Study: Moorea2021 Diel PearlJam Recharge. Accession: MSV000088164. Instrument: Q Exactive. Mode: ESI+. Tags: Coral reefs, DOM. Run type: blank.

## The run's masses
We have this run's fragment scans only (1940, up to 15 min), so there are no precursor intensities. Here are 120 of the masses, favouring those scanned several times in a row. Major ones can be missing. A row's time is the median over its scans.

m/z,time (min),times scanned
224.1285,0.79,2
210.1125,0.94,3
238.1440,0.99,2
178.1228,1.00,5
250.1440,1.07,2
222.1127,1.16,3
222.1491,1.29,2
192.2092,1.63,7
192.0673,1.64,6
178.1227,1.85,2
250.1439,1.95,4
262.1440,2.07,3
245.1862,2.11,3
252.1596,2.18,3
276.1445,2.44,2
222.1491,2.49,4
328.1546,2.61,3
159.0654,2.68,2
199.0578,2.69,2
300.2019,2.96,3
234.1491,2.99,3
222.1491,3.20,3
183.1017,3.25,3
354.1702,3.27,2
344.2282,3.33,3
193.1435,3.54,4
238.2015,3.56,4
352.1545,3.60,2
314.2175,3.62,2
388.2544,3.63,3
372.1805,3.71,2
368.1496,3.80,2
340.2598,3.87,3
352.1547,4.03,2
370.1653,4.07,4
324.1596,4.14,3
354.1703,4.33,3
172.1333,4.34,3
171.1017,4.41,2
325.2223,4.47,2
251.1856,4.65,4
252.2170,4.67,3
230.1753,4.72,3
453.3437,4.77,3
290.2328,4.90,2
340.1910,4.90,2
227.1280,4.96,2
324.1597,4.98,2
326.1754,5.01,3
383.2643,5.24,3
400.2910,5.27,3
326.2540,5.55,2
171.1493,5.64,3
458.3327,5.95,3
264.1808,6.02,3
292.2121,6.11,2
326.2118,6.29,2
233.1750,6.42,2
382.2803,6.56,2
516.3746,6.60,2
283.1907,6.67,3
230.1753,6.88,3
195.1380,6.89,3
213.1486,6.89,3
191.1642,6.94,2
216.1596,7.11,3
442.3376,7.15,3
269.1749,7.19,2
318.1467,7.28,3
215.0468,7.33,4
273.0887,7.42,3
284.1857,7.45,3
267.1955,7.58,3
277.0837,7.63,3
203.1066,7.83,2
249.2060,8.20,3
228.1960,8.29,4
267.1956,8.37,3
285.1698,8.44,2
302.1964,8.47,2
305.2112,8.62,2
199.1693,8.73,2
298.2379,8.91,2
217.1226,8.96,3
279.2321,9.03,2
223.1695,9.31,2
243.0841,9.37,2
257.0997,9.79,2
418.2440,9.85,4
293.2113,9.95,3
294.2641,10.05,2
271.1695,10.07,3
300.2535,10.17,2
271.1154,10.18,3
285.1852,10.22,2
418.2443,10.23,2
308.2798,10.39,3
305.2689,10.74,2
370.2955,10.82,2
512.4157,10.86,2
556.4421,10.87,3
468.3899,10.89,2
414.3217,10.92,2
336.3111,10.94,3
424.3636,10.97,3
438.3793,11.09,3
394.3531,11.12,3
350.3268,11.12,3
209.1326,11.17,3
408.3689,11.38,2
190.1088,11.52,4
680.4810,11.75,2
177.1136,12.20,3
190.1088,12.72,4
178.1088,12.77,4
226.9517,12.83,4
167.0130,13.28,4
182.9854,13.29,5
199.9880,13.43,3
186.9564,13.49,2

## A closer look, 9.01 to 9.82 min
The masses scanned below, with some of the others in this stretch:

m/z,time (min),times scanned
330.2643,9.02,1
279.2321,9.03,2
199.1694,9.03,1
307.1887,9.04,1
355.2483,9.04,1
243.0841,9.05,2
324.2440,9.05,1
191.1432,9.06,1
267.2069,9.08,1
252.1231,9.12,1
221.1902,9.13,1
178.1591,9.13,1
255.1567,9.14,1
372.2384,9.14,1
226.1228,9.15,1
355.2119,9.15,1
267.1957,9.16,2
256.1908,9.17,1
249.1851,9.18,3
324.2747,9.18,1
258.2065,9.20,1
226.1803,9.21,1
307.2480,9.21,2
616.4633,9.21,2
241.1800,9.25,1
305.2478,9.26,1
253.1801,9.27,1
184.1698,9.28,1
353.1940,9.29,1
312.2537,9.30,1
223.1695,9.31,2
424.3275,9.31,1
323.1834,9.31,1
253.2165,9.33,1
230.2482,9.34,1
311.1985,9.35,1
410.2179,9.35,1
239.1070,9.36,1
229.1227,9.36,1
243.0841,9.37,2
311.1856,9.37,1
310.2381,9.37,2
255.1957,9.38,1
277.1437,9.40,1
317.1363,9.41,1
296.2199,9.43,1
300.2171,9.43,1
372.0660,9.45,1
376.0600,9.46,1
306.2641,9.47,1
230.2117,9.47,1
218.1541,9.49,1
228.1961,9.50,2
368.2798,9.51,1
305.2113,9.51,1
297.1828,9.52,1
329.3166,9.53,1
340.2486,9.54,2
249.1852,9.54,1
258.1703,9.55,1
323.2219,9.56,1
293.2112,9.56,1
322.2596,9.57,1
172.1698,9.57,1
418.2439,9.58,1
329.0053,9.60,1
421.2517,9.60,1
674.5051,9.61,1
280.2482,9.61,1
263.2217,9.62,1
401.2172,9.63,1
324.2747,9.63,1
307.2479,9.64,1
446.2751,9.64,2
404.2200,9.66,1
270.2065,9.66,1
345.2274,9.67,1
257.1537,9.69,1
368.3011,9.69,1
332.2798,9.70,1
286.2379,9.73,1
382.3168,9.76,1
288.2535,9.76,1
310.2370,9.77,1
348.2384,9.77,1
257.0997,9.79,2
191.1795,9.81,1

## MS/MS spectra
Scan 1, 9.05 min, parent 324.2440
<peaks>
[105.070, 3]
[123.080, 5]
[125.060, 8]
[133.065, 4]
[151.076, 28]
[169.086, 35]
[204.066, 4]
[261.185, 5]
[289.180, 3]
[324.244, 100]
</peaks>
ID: By mass alone: 123.080 C8H11O+, 105.070 C8H9+. Formula: undetermined. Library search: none.

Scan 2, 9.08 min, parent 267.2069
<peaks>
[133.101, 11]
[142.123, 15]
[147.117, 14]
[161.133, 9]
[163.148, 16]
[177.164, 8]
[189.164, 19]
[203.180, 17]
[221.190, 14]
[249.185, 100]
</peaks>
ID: Best ion formula, uncertain: C15H27N2O2+. This ion alone may not settle the call.

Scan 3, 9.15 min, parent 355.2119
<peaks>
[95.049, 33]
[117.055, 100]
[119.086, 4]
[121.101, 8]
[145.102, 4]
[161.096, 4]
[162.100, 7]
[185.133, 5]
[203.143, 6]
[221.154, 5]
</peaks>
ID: C19H31O6+; most likely C19H30O6 as [M+H]+. No structure assigned.
Peaks: 221.154 = C14H21O2+ (loss of C5H10O4); 203.143 = C14H19O+ (loss of C5H12O5); 185.133 = C14H17+; 161.096 = C11H13O+ (loss of C8H18O5); 121.101 = C9H13+; 117.055 = C5H9O3+; 95.049 = C6H7O+
Structure candidates for C19H30O6 [M+H]+, most likely first: CC(=O)OCC(O)COC(=O)C1C(C)CCC2(C)C=CCCC12CO (in silico) (0.03); CC(=O)OCC(O)COC(=O)C1C(C)CC(O)C2(C)C=CCCC12C (in silico) (0.03); CC(=O)OCC(O)COC(=O)C1C(CO)CCC2(C)C=CCCC12C (in silico) (0.03); CC(=O)OCC(O)COC(=O)C1C(C)CCC2(C)C3OC3CCC12C (in silico) (0.03); other (0.88)

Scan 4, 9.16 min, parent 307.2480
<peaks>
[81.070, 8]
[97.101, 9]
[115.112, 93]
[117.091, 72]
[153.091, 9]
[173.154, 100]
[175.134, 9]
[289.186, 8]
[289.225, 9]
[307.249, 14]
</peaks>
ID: C16H35O5+; most likely C16H34O5 as [M+H]+. No structure assigned. Likely class: Organooxygen compounds.
Peaks: 307.249 = precursor; 175.134 = C9H19O3+ (loss of C7H16O2); 173.154 = C10H21O2+ (loss of C6H14O3); 153.091 = C9H13O2+; 117.091 = C6H13O2+ (loss of C10H22O3); 115.112 = C7H15O+ (loss of C9H20O4); 97.101 = C7H13+; 81.070 = C6H9+

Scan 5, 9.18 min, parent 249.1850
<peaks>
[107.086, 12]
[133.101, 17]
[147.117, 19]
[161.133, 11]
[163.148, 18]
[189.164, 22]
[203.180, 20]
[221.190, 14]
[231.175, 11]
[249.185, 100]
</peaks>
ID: Ion formula C16H25O2+; adduct and structure open.
Peaks: 249.185 = precursor; 231.175 = C16H23O+ (loss of H2O); 221.190 = C15H25O+ (loss of CO); 203.180 = C15H23+ (loss of CH2O2); 189.164 = C14H21+ (loss of C2H4O2); 163.148 = C12H19+ (loss of C4H6O2); 161.133 = C12H17+ (loss of C4H8O2); 147.117 = C11H15+ (loss of C5H10O2); 133.101 = C10H13+ (loss of C6H12O2); 107.086 = C8H11+ (loss of C8H14O2)

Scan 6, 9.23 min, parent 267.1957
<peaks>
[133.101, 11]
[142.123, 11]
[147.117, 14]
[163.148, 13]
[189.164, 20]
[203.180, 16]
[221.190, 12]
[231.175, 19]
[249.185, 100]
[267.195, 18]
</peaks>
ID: C16H27O3+; most likely C16H26O3 as [M+H]+. No structure assigned.
Peaks: 267.195 = precursor; 249.185 = C16H25O2+ (loss of H2O); 231.175 = C16H23O+ (loss of 2 H2O); 221.190 = C15H25O+ (loss of CH2O2); 203.180 = C15H23+ (loss of CH2O2 + H2O); 189.164 = C14H21+ (loss of C2H6O3); 163.148 = C12H19+ (loss of C4H8O3); 147.117 = C11H15+ (loss of C5H12O3); 133.101 = C10H13+ (loss of C6H14O3)

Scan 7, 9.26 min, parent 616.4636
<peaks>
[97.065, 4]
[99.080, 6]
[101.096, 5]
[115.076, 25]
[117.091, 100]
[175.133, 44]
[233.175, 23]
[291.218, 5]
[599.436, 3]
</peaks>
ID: [M+NH4]+ of C30H62O11: PPG (10), CC(O)COC(C)COC(C)COC(C)COC(C)COC(C)COC(C)COC(C)COC(C)COC(C)CO, or an isomer much like it. Likely class: Organooxygen compounds.
Peaks: 233.175 = C12H25O4+; 175.133 = C9H19O3+; 117.091 = C6H13O2+; 115.076 = C6H11O2+; 101.096 = C6H13O+; 99.080 = C6H11O+
Structure candidates for C30H62O11 [M+NH4]+, most likely first: PPG (10), CC(O)COC(C)COC(C)COC(C)COC(C)COC(C)COC(C)COC(C)COC(C)COC(C)CO (0.48); CC(O)COC(C)COC(C)COC(C)COC(C)COCC(C)OCC(C)OCC(C)OCC(C)OCC(C)O (0.10); other (0.42)

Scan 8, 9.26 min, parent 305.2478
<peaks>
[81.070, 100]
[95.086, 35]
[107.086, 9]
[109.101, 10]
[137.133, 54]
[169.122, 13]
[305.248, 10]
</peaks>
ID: Ion formula C20H33O2+; adduct and structure open. Likely class: Prenol lipids.
Peaks: 305.248 = precursor; 169.122 = C10H17O2+ (loss of C10H16); 137.133 = C10H17+ (loss of C10H16O2); 109.101 = C8H13+ (loss of C12H20O2); 107.086 = C8H11+ (loss of C12H22O2); 95.086 = C7H11+; 81.070 = C6H9+

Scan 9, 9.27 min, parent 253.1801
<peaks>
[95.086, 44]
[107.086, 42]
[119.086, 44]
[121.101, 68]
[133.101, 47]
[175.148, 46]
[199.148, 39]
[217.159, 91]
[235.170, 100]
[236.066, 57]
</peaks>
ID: C15H25O3+; most likely C15H24O3 as [M+H]+. No structure assigned.
Peaks: 235.170 = C15H23O2+ (loss of H2O); 217.159 = C15H21O+ (loss of 2 H2O); 199.148 = C15H19+ (loss of 3 H2O); 175.148 = C13H19+ (loss of C2H6O3); 133.101 = C10H13+ (loss of C5H12O3); 121.101 = C9H13+ (loss of C6H12O3); 119.086 = C9H11+ (loss of C6H14O3); 107.086 = C8H11+ (loss of C7H14O3); 95.086 = C7H11+ (loss of C8H14O3)
Structure candidates for C15H24O3 [M+H]+, most likely first: 7-methylidene-10-oxo-4-propan-2-ylundec-5-enoic acid, C=C(C=CC(CCC(=O)O)C(C)C)CCC(C)=O (0.16); tricinonoic acid, C=C(C=CC(CCC(C)=O)C(C)C)CCC(=O)O (0.10); other (0.74)

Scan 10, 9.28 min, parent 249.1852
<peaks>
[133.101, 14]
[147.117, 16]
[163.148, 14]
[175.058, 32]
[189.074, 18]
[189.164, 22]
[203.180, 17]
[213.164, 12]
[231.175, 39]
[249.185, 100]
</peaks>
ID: Ion formula C16H25O2+; adduct and structure open.
Peaks: 249.185 = precursor; 231.175 = C16H23O+ (loss of H2O); 213.164 = C16H21+ (loss of 2 H2O); 203.180 = C15H23+ (loss of CH2O2); 189.164 = C14H21+ (loss of C2H4O2); 163.148 = C12H19+ (loss of C4H6O2); 147.117 = C11H15+ (loss of C5H10O2); 133.101 = C10H13+ (loss of C6H12O2)

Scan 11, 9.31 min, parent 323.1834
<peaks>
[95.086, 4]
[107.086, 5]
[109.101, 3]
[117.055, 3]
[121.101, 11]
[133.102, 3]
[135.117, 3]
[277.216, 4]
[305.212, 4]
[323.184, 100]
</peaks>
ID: Ion formula C16H28NaO5+; adduct and structure open. This ion alone may not settle the call.
Peaks: 323.184 = precursor; 135.117 = C10H15+ (loss of C6H13NaO5); 133.102 = C10H13+; 121.101 = C9H13+; 117.055 = C5H9O3+; 109.101 = C8H13+; 107.086 = C8H11+; 95.086 = C7H11+

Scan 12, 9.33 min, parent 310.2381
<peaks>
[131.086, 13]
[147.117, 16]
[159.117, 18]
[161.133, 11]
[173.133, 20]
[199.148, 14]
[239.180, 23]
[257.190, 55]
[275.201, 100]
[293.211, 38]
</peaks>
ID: Level 3: related to the [M+NH4]+ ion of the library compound, C=CC(C)(O)CCC=C(C)C1CC=C(C)C(=O)O1, with +C3H6 (+42.0470 Da). So [M+NH4]+ of C18H28O3. The formula is firmer than the structure.
Peaks: 275.201 = C18H27O2+ (loss of H2O + NH3); 257.190 = C18H25O+ (loss of 2 H2O + NH3); 239.180 = C18H23+; 199.148 = C15H19+; 161.133 = C12H17+ (loss of C6H15NO3); 159.117 = C12H15+; 147.117 = C11H15+ (loss of C7H17NO3); 131.086 = C10H11+

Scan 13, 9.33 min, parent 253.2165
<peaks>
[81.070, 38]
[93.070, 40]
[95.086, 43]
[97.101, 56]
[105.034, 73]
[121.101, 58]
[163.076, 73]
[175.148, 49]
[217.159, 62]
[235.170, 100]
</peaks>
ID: Best ion formula, uncertain: C16H29O2+.
Peaks: 175.148 = C13H19+; 121.101 = C9H13+ (loss of C7H16O2); 97.101 = C7H13+ (loss of C9H16O2); 95.086 = C7H11+ (loss of C9H18O2); 93.070 = C7H9+ (loss of C9H20O2); 81.070 = C6H9+ (loss of C10H20O2)

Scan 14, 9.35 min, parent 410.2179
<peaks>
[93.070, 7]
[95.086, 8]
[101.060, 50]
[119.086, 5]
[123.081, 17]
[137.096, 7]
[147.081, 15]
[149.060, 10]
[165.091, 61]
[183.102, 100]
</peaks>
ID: C21H32NO7+; most likely C21H28O7 as [M+NH4]+. No structure assigned.
Peaks: 183.102 = C10H15O3+; 165.091 = C10H13O2+; 149.060 = C9H9O2+; 147.081 = C10H11O+; 137.096 = C9H13O+; 123.081 = C8H11O+; 119.086 = C9H11+; 101.060 = C5H9O2+; 95.086 = C7H11+; 93.070 = C7H9+

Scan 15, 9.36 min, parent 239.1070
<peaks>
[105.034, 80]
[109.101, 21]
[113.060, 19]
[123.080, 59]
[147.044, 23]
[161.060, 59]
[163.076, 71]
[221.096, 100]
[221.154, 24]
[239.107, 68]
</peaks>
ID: Ion formula C16H15O2+; adduct and structure open.
Peaks: 239.107 = precursor; 221.096 = C16H13O+ (loss of H2O); 163.076 = C10H11O2+ (loss of C6H4); 161.060 = C10H9O2+ (loss of C6H6); 147.044 = C9H7O2+ (loss of C7H8); 123.080 = C8H11O+ (loss of C8H4O); 113.060 = C6H9O2+ (loss of C10H6); 105.034 = C7H5O+ (loss of C9H10O)

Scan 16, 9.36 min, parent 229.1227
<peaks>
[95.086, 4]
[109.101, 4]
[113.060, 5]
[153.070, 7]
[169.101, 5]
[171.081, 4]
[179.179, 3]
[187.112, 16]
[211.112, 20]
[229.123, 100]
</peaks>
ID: Ion formula C15H17O2+; adduct and structure open.
Peaks: 229.123 = precursor; 211.112 = C15H15O+ (loss of H2O); 187.112 = C13H15O+ (loss of C2H2O); 171.081 = C12H11O+ (loss of C3H6O); 169.101 = C13H13+ (loss of C2H4O2); 153.070 = C12H9+ (loss of C3H8O2); 113.060 = C6H9O2+ (loss of C9H8); 109.101 = C8H13+ (loss of C7H4O2); 95.086 = C7H11+ (loss of C8H6O2)

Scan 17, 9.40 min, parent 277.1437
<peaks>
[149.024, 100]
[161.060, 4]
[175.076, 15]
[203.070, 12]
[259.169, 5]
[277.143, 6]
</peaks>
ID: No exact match. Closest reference: Dibutyl phthalate, CCCCOC(=O)c1ccccc1C(=O)OCCCC ([M+H]+ 279.1591), shifted by -2.0157 (-H2). Ion C16H21O4+, neutral C16H20O4. The link is tentative.
Peaks: 277.143 = precursor; 203.070 = C12H11O3+ (loss of C4H10O); 149.024 = C8H5O3+ (loss of C8H16O)

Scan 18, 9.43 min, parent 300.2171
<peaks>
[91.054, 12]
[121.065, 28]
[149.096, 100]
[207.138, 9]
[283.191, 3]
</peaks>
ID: Ion formula C16H30NO4+; adduct and structure open.
Peaks: 207.138 = C13H19O2+; 149.096 = C10H13O+; 121.065 = C8H9O+; 91.054 = C7H7+

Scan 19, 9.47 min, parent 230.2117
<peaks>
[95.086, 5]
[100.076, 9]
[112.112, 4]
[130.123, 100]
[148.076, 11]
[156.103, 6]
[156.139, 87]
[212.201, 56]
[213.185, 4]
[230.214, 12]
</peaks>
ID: Ion formula C13H28NO2+; adduct and structure open.
Peaks: 230.214 = precursor; 213.185 = C13H25O2+ (loss of NH3); 212.201 = C13H26NO+ (loss of H2O); 156.139 = C9H18NO+ (loss of C4H10O); 130.123 = C7H16NO+ (loss of C6H12O); 112.112 = C7H14N+ (loss of C6H14O2); 100.076 = C5H10NO+ (loss of C8H18O); 95.086 = C7H11+

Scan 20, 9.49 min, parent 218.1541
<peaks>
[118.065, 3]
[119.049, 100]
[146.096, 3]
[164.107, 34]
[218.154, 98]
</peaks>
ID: C14H20NO+; most likely C14H19NO as [M+H]+. No structure assigned. Likely class: Benzene and substituted derivatives.
Peaks: 218.154 = precursor; 164.107 = C10H14NO+ (loss of C4H6); 119.049 = C8H7O+ (loss of C6H13N)

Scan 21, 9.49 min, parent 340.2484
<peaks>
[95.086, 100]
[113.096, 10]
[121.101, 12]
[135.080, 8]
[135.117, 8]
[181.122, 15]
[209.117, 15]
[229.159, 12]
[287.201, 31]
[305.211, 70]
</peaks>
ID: Ion formula C19H34NO4+; adduct and structure open.
Peaks: 305.211 = C19H29O3+ (loss of H2O + NH3); 287.201 = C19H27O2+ (loss of 2 H2O + NH3); 229.159 = C16H21O+; 209.117 = C12H17O3+ (loss of C7H17NO); 181.122 = C11H17O2+ (loss of C8H17NO2); 135.117 = C10H15+; 135.080 = C9H11O+; 121.101 = C9H13+; 113.096 = C7H13O+; 95.086 = C7H11+

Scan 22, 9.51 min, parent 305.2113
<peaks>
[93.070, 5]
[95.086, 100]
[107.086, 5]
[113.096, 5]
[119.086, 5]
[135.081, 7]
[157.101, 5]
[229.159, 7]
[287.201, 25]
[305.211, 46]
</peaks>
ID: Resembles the [M+H]+ spectrum of Isopetasol (CC(C)=C1CC2(C)C(=CC1=O)CCC(O)C2C, m/z 235.1693); the precursor differs by +C4H6O. Likely C19H28O3, observed as [M+H]+. The link is tentative.
Peaks: 305.211 = precursor; 287.201 = C19H27O2+ (loss of H2O); 229.159 = C16H21O+ (loss of C3H8O2); 157.101 = C12H13+ (loss of C7H16O3); 135.081 = C9H11O+ (loss of C10H18O2); 119.086 = C9H11+ (loss of C10H18O3); 113.096 = C7H13O+ (loss of C12H16O2); 107.086 = C8H11+ (loss of C11H18O3); 95.086 = C7H11+; 93.070 = C7H9+

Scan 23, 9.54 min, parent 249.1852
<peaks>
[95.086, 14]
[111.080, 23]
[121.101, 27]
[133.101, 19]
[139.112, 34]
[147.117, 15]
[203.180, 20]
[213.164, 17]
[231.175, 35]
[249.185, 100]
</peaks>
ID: Ion formula C16H25O2+; adduct and structure open.
Peaks: 249.185 = precursor; 231.175 = C16H23O+ (loss of H2O); 213.164 = C16H21+ (loss of 2 H2O); 203.180 = C15H23+ (loss of CH2O2); 147.117 = C11H15+ (loss of C5H10O2); 139.112 = C9H15O+ (loss of C7H10O); 133.101 = C10H13+ (loss of C6H12O2); 121.101 = C9H13+ (loss of C7H12O2); 111.080 = C7H11O+ (loss of C9H14O); 95.086 = C7H11+ (loss of C9H14O2)

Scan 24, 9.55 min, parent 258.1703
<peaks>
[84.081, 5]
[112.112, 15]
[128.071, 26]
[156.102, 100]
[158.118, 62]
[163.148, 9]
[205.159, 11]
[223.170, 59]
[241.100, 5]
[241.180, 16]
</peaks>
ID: C13H24NO4+; most likely C13H23NO4 as [M+H]+. No structure assigned.
Peaks: 163.148 = C12H19+ (loss of CH5NO4); 158.118 = C8H16NO2+ (loss of C5H8O2); 156.102 = C8H14NO2+ (loss of C5H10O2); 128.071 = C6H10NO2+ (loss of C7H14O2); 112.112 = C7H14N+ (loss of C6H10O4); 84.081 = C5H10N+ (loss of C8H14O4)
Structure candidates for C13H23NO4 [M+H]+, most likely first: 1-O-tert-butyl 3-O-ethyl piperidine-1,3-dicarboxylate, CCOC(=O)C1CCCN(C(=O)OC(C)(C)C)C1 (0.36); 1-O-tert-butyl 2-O-ethyl piperidine-1,2-dicarboxylate, CCOC(=O)C1CCCCN1C(=O)OC(C)(C)C (0.04); other (0.60)

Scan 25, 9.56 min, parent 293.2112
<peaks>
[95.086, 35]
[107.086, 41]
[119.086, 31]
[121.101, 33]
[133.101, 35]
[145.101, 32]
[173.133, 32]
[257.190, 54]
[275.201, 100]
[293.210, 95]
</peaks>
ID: Ion formula C18H29O3+; adduct and structure open.
Peaks: 293.210 = precursor; 275.201 = C18H27O2+ (loss of H2O); 257.190 = C18H25O+ (loss of 2 H2O); 173.133 = C13H17+ (loss of C5H12O3); 145.101 = C11H13+ (loss of C7H16O3); 133.101 = C10H13+ (loss of C8H16O3); 121.101 = C9H13+ (loss of C9H16O3); 119.086 = C9H11+ (loss of C9H18O3); 107.086 = C8H11+ (loss of C10H18O3); 95.086 = C7H11+ (loss of C11H18O3)

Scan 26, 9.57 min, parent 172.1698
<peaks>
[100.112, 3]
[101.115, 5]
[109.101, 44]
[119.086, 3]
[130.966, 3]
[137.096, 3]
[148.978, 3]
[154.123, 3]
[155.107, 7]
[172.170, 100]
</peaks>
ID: Ion formula C10H22NO+; adduct and structure open.
Peaks: 172.170 = precursor; 109.101 = C8H13+; 100.112 = C6H14N+ (loss of C4H8O)

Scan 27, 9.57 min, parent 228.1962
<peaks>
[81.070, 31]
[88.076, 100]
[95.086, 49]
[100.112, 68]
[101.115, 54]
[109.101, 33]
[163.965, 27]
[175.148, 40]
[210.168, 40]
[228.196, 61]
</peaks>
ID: Ion formula C13H26NO2+; adduct and structure open.
Peaks: 228.196 = precursor; 175.148 = C13H19+ (loss of 2 H2O + NH3); 109.101 = C8H13+ (loss of C5H13NO2); 100.112 = C6H14N+ (loss of C7H12O2); 95.086 = C7H11+ (loss of C6H15NO2); 88.076 = C4H10NO+ (loss of C9H16O); 81.070 = C6H9+ (loss of C7H17NO2)

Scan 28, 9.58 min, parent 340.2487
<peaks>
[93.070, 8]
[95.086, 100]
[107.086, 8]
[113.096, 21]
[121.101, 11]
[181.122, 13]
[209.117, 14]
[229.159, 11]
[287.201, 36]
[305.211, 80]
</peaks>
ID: C19H34NO4+; most likely C19H30O4 as [M+NH4]+. No structure assigned.
Peaks: 305.211 = C19H29O3+ (loss of H2O + NH3); 287.201 = C19H27O2+ (loss of 2 H2O + NH3); 229.159 = C16H21O+; 209.117 = C12H17O3+ (loss of C7H17NO); 181.122 = C11H17O2+ (loss of C8H17NO2); 121.101 = C9H13+; 113.096 = C7H13O+; 107.086 = C8H11+; 95.086 = C7H11+; 93.070 = C7H9+

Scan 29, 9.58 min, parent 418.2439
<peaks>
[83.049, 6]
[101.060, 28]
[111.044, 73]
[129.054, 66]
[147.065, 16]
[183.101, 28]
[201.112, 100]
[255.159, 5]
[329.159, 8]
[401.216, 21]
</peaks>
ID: Ion formula C20H36NO8+; adduct and structure open.
Peaks: 401.216 = C20H33O8+ (loss of NH3); 329.159 = C16H25O7+ (loss of C4H11NO); 255.159 = C14H23O4+ (loss of C6H13NO4); 201.112 = C10H17O4+; 183.101 = C10H15O3+; 147.065 = C6H11O4+; 129.054 = C6H9O3+; 111.044 = C6H7O2+; 101.060 = C5H9O2+; 83.049 = C5H7O+

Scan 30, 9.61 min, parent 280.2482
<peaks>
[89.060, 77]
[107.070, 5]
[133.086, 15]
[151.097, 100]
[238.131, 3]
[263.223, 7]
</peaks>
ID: C14H34NO4+; most likely C14H30O4 as [M+NH4]+. No structure assigned. Likely class: Organooxygen compounds.
Peaks: 263.223 = C14H31O4+ (loss of NH3); 151.097 = C6H15O4+ (loss of C8H19N); 107.070 = C4H11O3+ (loss of C10H23NO)
Structure candidates for C14H30O4 [M+NH4]+, most likely first: 2-[2-(2-octoxyethoxy)ethoxy]ethanol, CCCCCCCCOCCOCCOCCO (0.43); other (0.57)

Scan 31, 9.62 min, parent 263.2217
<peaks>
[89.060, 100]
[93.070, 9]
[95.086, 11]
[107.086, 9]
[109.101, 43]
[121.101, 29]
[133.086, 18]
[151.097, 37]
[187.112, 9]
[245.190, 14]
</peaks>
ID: Comes out with scan 30, and the two masses fit one molecule, C14H30O4, as [M+NH4]+ there and [M+H]+ here. So this ion is probably C14H31O4+.
Peaks: 151.097 = C6H15O4+ (loss of C8H16); 121.101 = C9H13+; 109.101 = C8H13+; 107.086 = C8H11+; 95.086 = C7H11+; 93.070 = C7H9+
Structure candidates for C14H30O4 [M+H]+, most likely first: 2-[2-(2-octoxyethoxy)ethoxy]ethanol, CCCCCCCCOCCOCCOCCO (0.20); other (0.80)

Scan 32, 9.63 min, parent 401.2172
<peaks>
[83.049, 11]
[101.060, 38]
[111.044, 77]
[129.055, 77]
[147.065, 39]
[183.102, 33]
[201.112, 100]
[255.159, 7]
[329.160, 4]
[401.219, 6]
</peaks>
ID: Ion formula C20H33O8+; adduct and structure open.
Peaks: 401.219 = precursor; 329.160 = C16H25O7+ (loss of C4H8O); 255.159 = C14H23O4+ (loss of C6H10O4); 201.112 = C10H17O4+; 183.102 = C10H15O3+; 147.065 = C6H11O4+; 129.055 = C6H9O3+; 111.044 = C6H7O2+; 101.060 = C5H9O2+; 83.049 = C5H7O+

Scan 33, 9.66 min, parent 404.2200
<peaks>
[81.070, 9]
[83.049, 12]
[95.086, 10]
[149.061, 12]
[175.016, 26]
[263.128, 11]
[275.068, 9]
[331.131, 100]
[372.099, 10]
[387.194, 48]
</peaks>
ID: Mass differences fit NH3 to 387.194. By mass alone: 95.086 C7H11+, 83.049 C5H7O+, 81.070 C6H9+. Formula candidates: C19H35NO6P+, score 0.21. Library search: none.

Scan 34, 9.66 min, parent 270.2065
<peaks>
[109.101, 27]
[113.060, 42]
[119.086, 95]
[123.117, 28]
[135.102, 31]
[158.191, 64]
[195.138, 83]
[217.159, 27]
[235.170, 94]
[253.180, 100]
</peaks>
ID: Ion formula C15H28NO3+; adduct and structure open.
Peaks: 253.180 = C15H25O3+ (loss of NH3); 235.170 = C15H23O2+ (loss of H2O + NH3); 217.159 = C15H21O+ (loss of 2 H2O + NH3); 195.138 = C12H19O2+ (loss of C3H9NO); 158.191 = C10H24N+ (loss of C5H4O3); 135.102 = C6H15O3+ (loss of C9H13N); 123.117 = C9H15+ (loss of C6H13NO3); 119.086 = C9H11+; 113.060 = C6H9O2+ (loss of C9H19NO); 109.101 = C8H13+ (loss of C7H15NO3)

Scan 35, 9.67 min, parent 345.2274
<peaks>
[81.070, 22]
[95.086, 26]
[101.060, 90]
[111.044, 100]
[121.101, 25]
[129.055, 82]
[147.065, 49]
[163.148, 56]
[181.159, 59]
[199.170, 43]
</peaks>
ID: C18H33O6+; most likely C18H32O6 as [M+H]+. No structure assigned.
Peaks: 199.170 = C12H23O2+ (loss of C6H10O4); 181.159 = C12H21O+ (loss of C6H12O5); 163.148 = C12H19+ (loss of C6H14O6); 147.065 = C6H11O4+ (loss of C12H22O2); 129.055 = C6H9O3+; 121.101 = C9H13+; 111.044 = C6H7O2+; 101.060 = C5H9O2+; 95.086 = C7H11+; 81.070 = C6H9+
Structure candidates for C18H32O6 [M+H]+, most likely first: O=C(O)CCCCCCCCCCCOC(=O)CCCCC(=O)O (in silico) (0.12); other (0.88)

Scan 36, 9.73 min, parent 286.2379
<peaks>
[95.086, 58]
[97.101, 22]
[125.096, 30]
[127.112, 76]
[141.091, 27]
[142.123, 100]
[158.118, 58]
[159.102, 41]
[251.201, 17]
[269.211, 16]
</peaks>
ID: Ion formula C16H32NO3+; adduct and structure open.
Peaks: 269.211 = C16H29O3+ (loss of NH3); 251.201 = C16H27O2+ (loss of H2O + NH3); 159.102 = C8H15O3+ (loss of C8H17N); 158.118 = C8H16NO2+ (loss of C8H16O); 141.091 = C8H13O2+ (loss of C8H19NO); 127.112 = C8H15O+ (loss of C8H17NO2); 125.096 = C8H13O+ (loss of C8H19NO2); 97.101 = C7H13+ (loss of C9H19NO3); 95.086 = C7H11+ (loss of C9H21NO3)

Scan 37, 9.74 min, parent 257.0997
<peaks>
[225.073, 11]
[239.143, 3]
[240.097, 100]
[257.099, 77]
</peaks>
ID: C16H17OS+; most likely C16H16OS as [M+H]+. No structure assigned.
Peaks: 257.099 = precursor; 240.097 = C16H16S+•; 225.073 = C15H13S+ (loss of CH4O)
Structure candidates for C16H16OS [M+H]+, most likely first: 3-ethyl-8-methyl-6H-benzo[c]thiochromene 5-oxide, CCc1ccc2c(c1)S(=O)Cc1cc(C)ccc1-2 (0.04); 2,9,9-trimethylthioxanthene 10-oxide, Cc1ccc2c(c1)C(C)(C)c1ccccc1S2=O (0.03); CCc1ccc2c(c1)S(=O)c1cc(CC)ccc1-2 (in silico) (0.03); other (0.90)

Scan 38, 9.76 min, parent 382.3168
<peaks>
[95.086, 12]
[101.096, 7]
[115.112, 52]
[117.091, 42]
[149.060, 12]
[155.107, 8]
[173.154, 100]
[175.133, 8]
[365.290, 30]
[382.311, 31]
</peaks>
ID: C19H44NO6+; most likely C19H40O6 as [M+NH4]+. No structure assigned.
Peaks: 365.290 = C19H41O6+ (loss of NH3); 175.133 = C9H19O3+; 173.154 = C10H21O2+; 155.107 = C9H15O2+; 117.091 = C6H13O2+; 115.112 = C7H15O+; 101.096 = C6H13O+; 95.086 = C7H11+
Structure candidates for C19H40O6 [M+NH4]+, most likely first: 5,8,11,14-tetramethyl-4,7,10,13,16-pentaoxaicosan-2-ol, CCCCOCC(C)OCC(C)OCC(C)OCC(C)OCC(C)O (0.47); CCCCOC(C)COC(C)COC(C)COC(C)COC(C)CO (0.11); CC(C)COC(C)COC(C)COC(C)COC(C)COC(C)CO (0.09); other (0.33)

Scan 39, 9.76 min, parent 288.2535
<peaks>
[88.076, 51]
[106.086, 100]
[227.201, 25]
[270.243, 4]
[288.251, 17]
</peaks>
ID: [M+H]+ of C16H33NO3: Lauryl diethanolamide, CCCCCCCCCCCC(=O)N(CCO)CCO, or an isomer much like it. Likely class: Fatty Acyls.
Peaks: 288.251 = precursor; 227.201 = C14H27O2+ (loss of C2H7NO); 106.086 = C4H12NO2+ (loss of C12H22O); 88.076 = C4H10NO+

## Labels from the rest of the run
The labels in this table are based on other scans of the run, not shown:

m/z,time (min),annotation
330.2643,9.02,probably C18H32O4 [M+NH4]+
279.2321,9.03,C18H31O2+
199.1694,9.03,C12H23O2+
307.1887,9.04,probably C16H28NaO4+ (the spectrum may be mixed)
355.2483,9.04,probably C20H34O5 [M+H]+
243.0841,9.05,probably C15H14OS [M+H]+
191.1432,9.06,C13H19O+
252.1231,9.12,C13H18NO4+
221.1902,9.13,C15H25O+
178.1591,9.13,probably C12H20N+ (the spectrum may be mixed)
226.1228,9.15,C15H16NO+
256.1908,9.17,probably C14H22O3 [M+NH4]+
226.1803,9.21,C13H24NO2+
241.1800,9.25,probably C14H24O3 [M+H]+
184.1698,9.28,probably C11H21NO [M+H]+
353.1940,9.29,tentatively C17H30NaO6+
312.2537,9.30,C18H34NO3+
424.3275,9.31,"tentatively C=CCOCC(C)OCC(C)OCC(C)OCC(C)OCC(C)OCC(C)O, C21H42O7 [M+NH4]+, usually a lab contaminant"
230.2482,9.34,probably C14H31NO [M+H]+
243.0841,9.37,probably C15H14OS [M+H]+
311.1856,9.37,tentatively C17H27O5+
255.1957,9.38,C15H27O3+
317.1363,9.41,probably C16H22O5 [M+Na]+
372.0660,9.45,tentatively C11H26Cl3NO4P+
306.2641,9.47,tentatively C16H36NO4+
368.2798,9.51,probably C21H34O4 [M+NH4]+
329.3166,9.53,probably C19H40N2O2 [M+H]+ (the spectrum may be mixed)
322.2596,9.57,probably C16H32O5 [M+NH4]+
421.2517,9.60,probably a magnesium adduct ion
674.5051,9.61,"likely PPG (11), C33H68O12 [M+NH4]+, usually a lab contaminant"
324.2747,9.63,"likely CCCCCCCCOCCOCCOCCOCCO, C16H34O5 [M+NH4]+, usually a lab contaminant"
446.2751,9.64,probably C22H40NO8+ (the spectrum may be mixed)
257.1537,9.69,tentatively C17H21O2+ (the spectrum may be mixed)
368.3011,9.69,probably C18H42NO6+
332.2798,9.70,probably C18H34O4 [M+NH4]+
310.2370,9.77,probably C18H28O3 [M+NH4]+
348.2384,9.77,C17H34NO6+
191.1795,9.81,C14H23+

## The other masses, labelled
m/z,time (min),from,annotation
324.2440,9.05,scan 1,unassigned
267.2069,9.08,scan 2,tentatively C15H27N2O2+
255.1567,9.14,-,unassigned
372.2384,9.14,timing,probably [M+NH4]+ of the molecule that gives 355.2119 (C19H30O6)
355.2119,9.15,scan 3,probably C19H30O6 [M+H]+
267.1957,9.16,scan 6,probably C16H26O3 [M+H]+
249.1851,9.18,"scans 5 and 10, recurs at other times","C16H25O2+ (perhaps background, or a peak's tail)"
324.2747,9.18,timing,probably [M+NH4]+ of the molecule that gives 307.2480 (C16H34O5)
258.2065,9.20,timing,probably [M+NH4]+ of the molecule that gives 241.1800 (C14H24O3)
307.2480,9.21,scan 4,probably C16H34O5 [M+H]+
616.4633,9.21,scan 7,"PPG (10) or an isomer, C30H62O11 [M+NH4]+, usually a lab contaminant"
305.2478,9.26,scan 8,C20H33O2+
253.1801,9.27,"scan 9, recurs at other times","probably C15H24O3 [M+H]+ (perhaps background, or a peak's tail)"
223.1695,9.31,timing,probably [M+H-H2O]+ of the molecule that gives 241.1800 (C14H24O3)
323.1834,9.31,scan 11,probably C16H28NaO5+
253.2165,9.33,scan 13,tentatively C16H29O2+
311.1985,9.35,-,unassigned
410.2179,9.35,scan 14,probably C21H28O7 [M+NH4]+
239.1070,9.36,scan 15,C16H15O2+
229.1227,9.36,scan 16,C15H17O2+
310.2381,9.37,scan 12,probably C18H28O3 [M+NH4]+
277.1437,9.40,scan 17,probably C16H20O4 [M+H]+
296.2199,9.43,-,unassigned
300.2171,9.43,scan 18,C16H30NO4+
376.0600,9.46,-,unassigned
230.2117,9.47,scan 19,C13H28NO2+
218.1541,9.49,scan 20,probably C14H19NO [M+H]+
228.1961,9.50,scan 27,C13H26NO2+
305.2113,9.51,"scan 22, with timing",probably [M+H-H2O]+ of the molecule that gives 340.2486 (C19H30O4)
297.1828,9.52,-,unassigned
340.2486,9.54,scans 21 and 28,probably C19H30O4 [M+NH4]+
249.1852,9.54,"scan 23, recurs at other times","C16H25O2+ (perhaps background, or a peak's tail)"
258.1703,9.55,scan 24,probably C13H23NO4 [M+H]+
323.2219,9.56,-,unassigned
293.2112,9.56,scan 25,C18H29O3+
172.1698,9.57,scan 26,C10H22NO+
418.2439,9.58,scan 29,C20H36NO8+
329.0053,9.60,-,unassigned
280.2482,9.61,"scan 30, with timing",probably [M+NH4]+ of the molecule that gives 263.2217 (C14H30O4)
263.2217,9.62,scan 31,probably C14H30O4 [M+H]+
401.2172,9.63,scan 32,C20H33O8+
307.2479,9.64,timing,"probably [M+H]+ of the molecule that gives 324.2747 (likely CCCCCCCCOCCOCCOCCOCCO), usually a lab contaminant"
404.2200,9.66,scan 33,unassigned
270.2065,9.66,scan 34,C15H28NO3+
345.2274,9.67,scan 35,probably C18H32O6 [M+H]+
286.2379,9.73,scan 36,C16H32NO3+
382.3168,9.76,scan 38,"probably C19H40O6 [M+NH4]+, in a PEG-type series, so probably a contaminant"
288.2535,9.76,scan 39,"Lauryl diethanolamide or an isomer, C16H33NO3 [M+H]+, usually a lab contaminant"
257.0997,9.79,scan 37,probably C16H16OS [M+H]+

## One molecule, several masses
- At 9.15 min, 2 masses probably come from one molecule, C19H30O6: 355.2119 [M+H]+ and 372.2384 [M+NH4]+.
- At 9.21 min, 2 masses probably come from one molecule, C16H34O5: 307.2480 [M+H]+ and 324.2747 [M+NH4]+.
- At 9.25 min, 3 masses probably come from one molecule, C14H24O3: 241.1800 [M+H]+, 258.2065 [M+NH4]+ and 223.1695 [M+H-H2O]+.
- At 9.54 min, 2 masses probably come from one molecule, C19H30O4: 340.2486 [M+NH4]+ and 305.2113 [M+H-H2O]+.
- At 9.62 min, 2 masses probably come from one molecule, C14H30O4: 263.2217 [M+H]+ and 280.2482 [M+NH4]+.
- At 9.63 min, 2 masses probably come from one molecule, likely CCCCCCCCOCCOCCOCCOCCO (C16H34O5), usually a lab contaminant: 324.2747 [M+NH4]+ and 307.2479 [M+H]+.